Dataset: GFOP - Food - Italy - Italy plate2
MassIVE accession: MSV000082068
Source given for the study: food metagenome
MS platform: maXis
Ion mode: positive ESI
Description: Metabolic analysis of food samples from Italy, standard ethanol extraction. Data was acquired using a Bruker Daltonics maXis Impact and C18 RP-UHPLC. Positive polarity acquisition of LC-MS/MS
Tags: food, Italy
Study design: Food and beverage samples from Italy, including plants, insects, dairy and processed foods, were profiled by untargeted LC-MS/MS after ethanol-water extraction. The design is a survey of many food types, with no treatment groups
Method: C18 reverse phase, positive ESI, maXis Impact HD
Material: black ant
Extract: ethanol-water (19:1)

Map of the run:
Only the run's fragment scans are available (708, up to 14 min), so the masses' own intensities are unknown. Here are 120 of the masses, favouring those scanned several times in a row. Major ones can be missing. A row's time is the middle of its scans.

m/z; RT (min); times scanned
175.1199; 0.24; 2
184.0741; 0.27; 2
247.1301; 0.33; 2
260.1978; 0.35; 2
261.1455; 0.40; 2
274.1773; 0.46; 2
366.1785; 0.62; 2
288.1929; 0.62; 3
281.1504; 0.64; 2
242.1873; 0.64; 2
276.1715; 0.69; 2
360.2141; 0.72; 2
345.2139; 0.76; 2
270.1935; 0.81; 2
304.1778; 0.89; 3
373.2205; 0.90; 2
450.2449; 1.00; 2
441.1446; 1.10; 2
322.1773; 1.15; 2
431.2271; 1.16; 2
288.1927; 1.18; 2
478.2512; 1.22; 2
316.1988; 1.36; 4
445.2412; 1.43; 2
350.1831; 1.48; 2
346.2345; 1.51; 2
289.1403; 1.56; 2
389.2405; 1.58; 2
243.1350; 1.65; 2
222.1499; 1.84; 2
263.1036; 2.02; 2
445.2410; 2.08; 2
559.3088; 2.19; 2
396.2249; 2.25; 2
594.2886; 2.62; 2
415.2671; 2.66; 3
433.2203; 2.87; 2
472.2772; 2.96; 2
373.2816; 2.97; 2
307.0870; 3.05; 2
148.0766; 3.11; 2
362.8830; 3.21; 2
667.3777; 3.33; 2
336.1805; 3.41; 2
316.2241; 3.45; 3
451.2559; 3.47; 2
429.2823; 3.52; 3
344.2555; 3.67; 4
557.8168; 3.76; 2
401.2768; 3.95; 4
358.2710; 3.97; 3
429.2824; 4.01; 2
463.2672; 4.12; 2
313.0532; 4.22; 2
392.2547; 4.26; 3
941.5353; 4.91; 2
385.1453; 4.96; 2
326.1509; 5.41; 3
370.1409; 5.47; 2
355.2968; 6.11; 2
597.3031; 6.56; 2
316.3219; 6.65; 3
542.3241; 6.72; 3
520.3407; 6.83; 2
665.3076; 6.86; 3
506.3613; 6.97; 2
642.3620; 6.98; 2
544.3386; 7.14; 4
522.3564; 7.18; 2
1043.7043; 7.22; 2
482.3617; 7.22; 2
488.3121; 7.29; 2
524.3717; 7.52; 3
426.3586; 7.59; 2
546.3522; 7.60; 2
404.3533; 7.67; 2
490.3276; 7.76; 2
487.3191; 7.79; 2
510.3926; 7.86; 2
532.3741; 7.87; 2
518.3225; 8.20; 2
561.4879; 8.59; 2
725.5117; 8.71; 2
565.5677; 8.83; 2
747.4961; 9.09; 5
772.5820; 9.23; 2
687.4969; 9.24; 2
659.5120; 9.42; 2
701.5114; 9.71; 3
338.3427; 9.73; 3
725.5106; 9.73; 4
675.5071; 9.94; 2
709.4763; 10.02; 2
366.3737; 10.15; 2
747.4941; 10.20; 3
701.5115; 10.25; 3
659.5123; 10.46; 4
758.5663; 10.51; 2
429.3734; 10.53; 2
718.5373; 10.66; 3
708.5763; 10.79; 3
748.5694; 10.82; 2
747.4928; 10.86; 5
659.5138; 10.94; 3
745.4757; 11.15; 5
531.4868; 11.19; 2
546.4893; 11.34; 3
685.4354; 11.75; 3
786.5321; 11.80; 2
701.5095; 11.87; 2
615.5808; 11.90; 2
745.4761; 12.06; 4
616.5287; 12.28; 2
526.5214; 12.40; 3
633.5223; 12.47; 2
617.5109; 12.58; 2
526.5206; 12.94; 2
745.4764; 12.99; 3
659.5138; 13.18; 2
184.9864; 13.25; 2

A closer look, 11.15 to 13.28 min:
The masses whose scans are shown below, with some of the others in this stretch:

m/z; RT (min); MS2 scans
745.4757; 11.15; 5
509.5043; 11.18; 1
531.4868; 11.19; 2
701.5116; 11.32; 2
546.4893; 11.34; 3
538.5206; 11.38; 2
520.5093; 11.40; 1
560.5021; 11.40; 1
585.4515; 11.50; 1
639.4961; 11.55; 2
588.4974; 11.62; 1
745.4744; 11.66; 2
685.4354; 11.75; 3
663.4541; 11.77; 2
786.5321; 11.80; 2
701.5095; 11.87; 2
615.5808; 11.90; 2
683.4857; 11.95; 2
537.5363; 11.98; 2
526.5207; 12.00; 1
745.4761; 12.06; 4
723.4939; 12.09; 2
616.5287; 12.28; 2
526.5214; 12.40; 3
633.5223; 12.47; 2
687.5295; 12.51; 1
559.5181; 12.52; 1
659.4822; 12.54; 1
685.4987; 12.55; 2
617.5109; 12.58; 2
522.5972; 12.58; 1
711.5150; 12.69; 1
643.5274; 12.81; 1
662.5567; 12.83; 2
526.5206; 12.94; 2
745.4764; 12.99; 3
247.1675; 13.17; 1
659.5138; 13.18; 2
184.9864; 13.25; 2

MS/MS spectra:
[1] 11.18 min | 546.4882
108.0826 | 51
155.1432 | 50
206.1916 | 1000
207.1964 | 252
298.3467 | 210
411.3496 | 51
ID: Ion formula probably C35H64NO3+. (p = 0.56).
Peak formulas, by exact mass:
  155.1432 = C10H19O+
  206.1916 = C14H24N+

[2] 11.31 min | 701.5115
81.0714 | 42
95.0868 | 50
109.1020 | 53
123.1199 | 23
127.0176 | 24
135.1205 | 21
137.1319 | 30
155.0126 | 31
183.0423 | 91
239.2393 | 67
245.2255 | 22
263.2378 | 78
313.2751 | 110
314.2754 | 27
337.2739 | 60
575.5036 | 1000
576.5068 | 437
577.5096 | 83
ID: Ion formula C39H74O8P+; adduct and structure open.

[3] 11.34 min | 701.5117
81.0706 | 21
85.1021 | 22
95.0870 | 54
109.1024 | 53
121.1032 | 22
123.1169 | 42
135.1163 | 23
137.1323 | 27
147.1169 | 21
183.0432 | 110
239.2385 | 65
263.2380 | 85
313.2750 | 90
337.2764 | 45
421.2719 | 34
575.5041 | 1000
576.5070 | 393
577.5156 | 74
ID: Ion formula C39H74O8P+; adduct and structure open.

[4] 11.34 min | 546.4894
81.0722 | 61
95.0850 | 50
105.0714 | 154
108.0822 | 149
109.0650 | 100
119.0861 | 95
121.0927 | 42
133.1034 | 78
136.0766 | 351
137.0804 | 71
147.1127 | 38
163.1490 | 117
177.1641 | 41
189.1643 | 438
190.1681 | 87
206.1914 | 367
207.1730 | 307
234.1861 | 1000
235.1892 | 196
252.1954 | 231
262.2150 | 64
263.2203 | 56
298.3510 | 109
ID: [M+H]+ of C35H63NO3; probably CCCCCCCCCCCCCCCCCCCCCCCCCCC(=O)NCCc1ccc(O)c(O)c1 or a near isomer. (p = 0.77). Class: Phenols. A better scan would help confirm this.
Peak formulas, by exact mass:
  105.0714 = C8H9+
  108.0822 = C7H10N+
  109.0650 = C7H9O+
  119.0861 = C9H11+
  136.0766 = C8H10NO+
  163.1490 = C12H19+
  177.1641 = C13H21+
  189.1643 = C14H21+
  206.1914 = C14H24N+
  234.1861 = C15H24NO+

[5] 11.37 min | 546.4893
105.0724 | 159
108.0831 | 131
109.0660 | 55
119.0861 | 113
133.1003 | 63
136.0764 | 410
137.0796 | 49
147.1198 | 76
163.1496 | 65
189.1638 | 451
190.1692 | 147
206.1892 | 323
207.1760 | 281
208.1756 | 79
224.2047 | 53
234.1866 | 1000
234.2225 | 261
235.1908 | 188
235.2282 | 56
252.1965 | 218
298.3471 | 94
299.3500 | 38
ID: [M+H]+ of C35H63NO3; probably CCCCCCCCCCCCCCCCCCCCCCCCCCC(=O)NCCc1ccc(O)c(O)c1 or a near isomer. (p = 0.76). Class: Phenols. A better scan would help confirm this.
Peak formulas, by exact mass:
  109.0660 = C7H9O+
  119.0861 = C9H11+
  136.0764 = C8H10NO+
  163.1496 = C12H19+
  207.1760 = C14H23O+
  234.1866 = C15H24NO+
  234.2225 = C16H28N+
  252.1965 = C15H26NO2+

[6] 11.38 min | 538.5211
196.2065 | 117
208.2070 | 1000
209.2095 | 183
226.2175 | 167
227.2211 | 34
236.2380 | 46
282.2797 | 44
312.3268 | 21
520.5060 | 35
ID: Tentatively the lipid Cer 34:1;O2 (C34H67NO3, [M+H]+). (p = 0.55).
Peak formulas, by exact mass:
  196.2065 = C13H26N+
  208.2070 = C14H26N+
  226.2175 = C14H28NO+
  236.2380 = C16H30N+

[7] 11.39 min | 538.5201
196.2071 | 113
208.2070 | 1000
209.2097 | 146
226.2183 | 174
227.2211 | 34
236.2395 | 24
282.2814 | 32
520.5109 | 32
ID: Tentatively the lipid Cer 34:1;O2 (C34H67NO3, [M+H]+). (p = 0.56).
Peak formulas, by exact mass:
  196.2071 = C13H26N+
  208.2070 = C14H26N+
  226.2183 = C14H28NO+

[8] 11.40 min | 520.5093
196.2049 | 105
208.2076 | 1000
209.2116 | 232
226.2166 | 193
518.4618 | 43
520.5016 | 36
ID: Appears at about the same time as scan 6, and the two masses fit one molecule, C34H67NO3, as [M+H]+ there and [M+H-H2O]+ here. That would make the ion C34H66NO2+.
Peak formulas, by exact mass:
  208.2076 = C14H26N+

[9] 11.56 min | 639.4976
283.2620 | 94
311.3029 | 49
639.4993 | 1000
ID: Ion formula probably C41H67O5+. A better scan would help confirm this.

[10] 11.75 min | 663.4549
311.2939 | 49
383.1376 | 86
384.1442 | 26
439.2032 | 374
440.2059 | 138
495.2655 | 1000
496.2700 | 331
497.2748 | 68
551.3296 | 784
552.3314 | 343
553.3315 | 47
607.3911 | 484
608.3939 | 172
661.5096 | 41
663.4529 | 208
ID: Ion formula probably C42H64O4P+. Another ion of the same compound would help confirm this.

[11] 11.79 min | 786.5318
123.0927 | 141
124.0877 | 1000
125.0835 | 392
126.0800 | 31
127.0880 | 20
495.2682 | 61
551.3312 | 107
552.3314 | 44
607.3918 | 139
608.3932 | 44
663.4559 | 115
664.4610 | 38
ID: Fragments with one fitting formula: 124.0877 C6H10N3+, 123.0927 C7H11N2+. Formula: undetermined. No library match.

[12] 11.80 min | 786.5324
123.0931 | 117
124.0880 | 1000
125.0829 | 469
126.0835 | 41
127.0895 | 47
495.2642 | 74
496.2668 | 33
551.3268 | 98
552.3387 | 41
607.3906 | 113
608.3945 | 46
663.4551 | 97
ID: Fragments with one fitting formula: 125.0829 C5H9N4+, 123.0931 C7H11N2+. Formula: undetermined. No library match.

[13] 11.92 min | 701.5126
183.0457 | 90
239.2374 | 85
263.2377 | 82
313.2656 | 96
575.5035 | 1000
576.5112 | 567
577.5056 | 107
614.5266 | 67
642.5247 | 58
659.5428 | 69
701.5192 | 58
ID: Ion formula probably C39H74O8P+. A better scan would help confirm this.

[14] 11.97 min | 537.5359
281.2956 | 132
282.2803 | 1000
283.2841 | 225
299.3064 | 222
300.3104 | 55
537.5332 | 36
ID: Tentatively N-[2-(hexadecanoylamino)ethyl]hexadecanamide, CCCCCCCCCCCCCCCC(=O)NCCNC(=O)CCCCCCCCCCCCCCC or a related isomer (C34H68N2O2, [M+H]+). (p = 0.68). Class: Fatty Acyls.
Peak formulas, by exact mass:
  282.2803 = C18H36NO+
  299.3064 = C18H39N2O+
  537.5332 = C34H69N2O2+ (precursor)

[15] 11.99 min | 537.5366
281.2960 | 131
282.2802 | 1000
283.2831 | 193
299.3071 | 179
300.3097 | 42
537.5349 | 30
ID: Tentatively N-[2-(hexadecanoylamino)ethyl]hexadecanamide, CCCCCCCCCCCCCCCC(=O)NCCNC(=O)CCCCCCCCCCCCCCC or a related isomer (C34H68N2O2, [M+H]+). (p = 0.68). Class: Fatty Acyls.
Peak formulas, by exact mass:
  281.2960 = C18H37N2+
  282.2802 = C18H36NO+
  299.3071 = C18H39N2O+
  537.5349 = C34H69N2O2+ (precursor)

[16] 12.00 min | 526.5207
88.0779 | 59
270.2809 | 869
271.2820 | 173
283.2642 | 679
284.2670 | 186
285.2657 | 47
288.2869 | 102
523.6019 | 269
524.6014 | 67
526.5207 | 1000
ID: Ion formula probably C33H68NO3+. The call may need more than this one scan. (p = 0.73).
Peak formulas, by exact mass:
  270.2809 = C17H36NO+
  283.2642 = C18H35O2+
  526.5207 = C33H68NO3+ (precursor)

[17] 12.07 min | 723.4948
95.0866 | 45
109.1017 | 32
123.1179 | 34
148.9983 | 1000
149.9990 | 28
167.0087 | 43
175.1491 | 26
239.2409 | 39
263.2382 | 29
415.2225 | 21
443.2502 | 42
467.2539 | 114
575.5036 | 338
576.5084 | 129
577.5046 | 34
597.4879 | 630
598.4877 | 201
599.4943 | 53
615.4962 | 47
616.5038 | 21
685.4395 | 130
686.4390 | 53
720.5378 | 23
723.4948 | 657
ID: Tentatively CCCCCC=CCC=CCCCCCCCC(=O)OCC(COP(=O)(O)OCC)OC(=O)CCCCCCCCCCCCCCC or a related isomer (C39H73O8P, [M+Na]+). (p = 0.53). Class: Glycerophospholipids.
Peak formulas, by exact mass:
  95.0866 = C7H11+
  148.9983 = C2H7NaO4P+
  167.0087 = C2H9NaO5P+
  575.5036 = C35H68NaO4+
  723.4948 = C39H73NaO8P+ (precursor)

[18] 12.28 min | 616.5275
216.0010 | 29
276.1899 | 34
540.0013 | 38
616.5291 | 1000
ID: Ion formula probably C37H71NNaO4+. Another ion of the same compound would help confirm this.

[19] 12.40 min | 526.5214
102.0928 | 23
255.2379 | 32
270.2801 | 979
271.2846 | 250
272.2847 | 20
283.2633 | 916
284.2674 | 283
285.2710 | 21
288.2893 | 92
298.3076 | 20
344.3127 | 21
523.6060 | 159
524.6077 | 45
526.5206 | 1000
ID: Ion formula probably C33H68NO3+. The call may need more than this one scan.

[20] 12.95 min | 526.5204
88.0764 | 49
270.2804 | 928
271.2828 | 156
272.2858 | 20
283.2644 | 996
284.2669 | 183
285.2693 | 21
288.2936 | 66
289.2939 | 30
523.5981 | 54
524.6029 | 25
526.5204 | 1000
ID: Ion formula probably C33H68NO3+. The call may need more than this one scan. (p = 0.83).
Peak formulas, by exact mass:
  88.0764 = C4H10NO+
  270.2804 = C17H36NO+
  283.2644 = C18H35O2+
  526.5204 = C33H68NO3+ (precursor)

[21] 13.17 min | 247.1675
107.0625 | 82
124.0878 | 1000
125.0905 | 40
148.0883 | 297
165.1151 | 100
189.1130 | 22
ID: Ion formula probably C12H19N6+. (p = 0.74).
Peak formulas, by exact mass:
  124.0878 = C6H10N3+
  148.0883 = C8H10N3+
  165.1151 = C8H13N4+

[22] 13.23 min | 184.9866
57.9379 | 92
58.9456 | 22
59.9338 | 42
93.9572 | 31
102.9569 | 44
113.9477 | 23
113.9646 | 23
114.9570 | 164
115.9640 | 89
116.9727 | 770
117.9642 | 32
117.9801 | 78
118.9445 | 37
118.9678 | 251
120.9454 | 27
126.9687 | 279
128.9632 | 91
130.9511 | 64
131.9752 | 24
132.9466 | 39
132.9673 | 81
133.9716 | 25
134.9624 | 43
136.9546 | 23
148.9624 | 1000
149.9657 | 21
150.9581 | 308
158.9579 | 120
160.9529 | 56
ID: Reads as inorganic or metal-containing ion. (p = 0.80)

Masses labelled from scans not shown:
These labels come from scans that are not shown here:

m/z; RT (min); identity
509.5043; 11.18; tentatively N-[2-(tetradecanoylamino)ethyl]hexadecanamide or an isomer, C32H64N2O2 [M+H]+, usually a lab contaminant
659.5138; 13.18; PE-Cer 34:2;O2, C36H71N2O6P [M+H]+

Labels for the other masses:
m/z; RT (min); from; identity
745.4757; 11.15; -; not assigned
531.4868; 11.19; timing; probably [M+Na]+ of the molecule that gives 509.5043 (C32H64N2O2), usually a lab contaminant
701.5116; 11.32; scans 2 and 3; probably C39H74O8P+
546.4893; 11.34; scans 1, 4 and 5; likely CCCCCCCCCCCCCCCCCCCCCCCCCCC(=O)NCCc1ccc(O)c(O)c1 or an isomer, C35H63NO3 [M+H]+
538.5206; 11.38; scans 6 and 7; tentatively Cer 34:1;O2, C34H67NO3 [M+H]+
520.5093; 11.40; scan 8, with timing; probably [M+H-H2O]+ of the molecule that gives 538.5206 (tentatively Cer 34:1;O2)
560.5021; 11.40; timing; probably [M+Na]+ of the molecule that gives 538.5206 (tentatively Cer 34:1;O2)
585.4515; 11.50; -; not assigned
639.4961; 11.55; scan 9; tentatively C41H67O5+
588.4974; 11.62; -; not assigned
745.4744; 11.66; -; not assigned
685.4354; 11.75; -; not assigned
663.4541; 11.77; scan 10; tentatively C42H64O4P+
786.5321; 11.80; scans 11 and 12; not assigned
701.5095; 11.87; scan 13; tentatively C39H74O8P+
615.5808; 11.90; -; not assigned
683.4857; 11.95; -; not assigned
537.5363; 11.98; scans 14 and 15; tentatively N-[2-(hexadecanoylamino)ethyl]hexadecanamide or an isomer, C34H68N2O2 [M+H]+, usually a lab contaminant
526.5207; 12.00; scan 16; tentatively C33H68NO3+
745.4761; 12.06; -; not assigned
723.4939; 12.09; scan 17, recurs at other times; tentatively CCCCCC=CCC=CCCCCCCCC(=O)OCC(COP(=O)(O)OCC)OC(=O)CCCCCCCCCCCCCCC or an isomer, C39H73O8P [M+Na]+ (perhaps background, or a peak's tail)
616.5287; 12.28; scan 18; tentatively C37H71NNaO4+
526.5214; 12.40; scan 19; tentatively C33H68NO3+
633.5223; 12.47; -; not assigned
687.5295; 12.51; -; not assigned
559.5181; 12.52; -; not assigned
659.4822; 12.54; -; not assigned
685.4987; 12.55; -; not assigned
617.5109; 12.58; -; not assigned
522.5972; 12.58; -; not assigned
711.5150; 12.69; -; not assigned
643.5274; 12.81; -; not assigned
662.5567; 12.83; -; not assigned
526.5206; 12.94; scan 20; tentatively C33H68NO3+
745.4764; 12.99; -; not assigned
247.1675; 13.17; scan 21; tentatively C12H19N6+
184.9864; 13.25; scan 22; probably an inorganic or metal-containing ion

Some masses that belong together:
- At 11.18 min, 2 masses probably come from one molecule, tentatively N-[2-(tetradecanoylamino)ethyl]hexadecanamide or an isomer (C32H64N2O2), usually a lab contaminant: 509.5043 [M+H]+ and 531.4868 [M+Na]+.
- At 11.38 min, 3 masses probably come from one molecule, tentatively Cer 34:1;O2 (C34H67NO3): 538.5206 [M+H]+, 560.5021 [M+Na]+ and 520.5093 [M+H-H2O]+.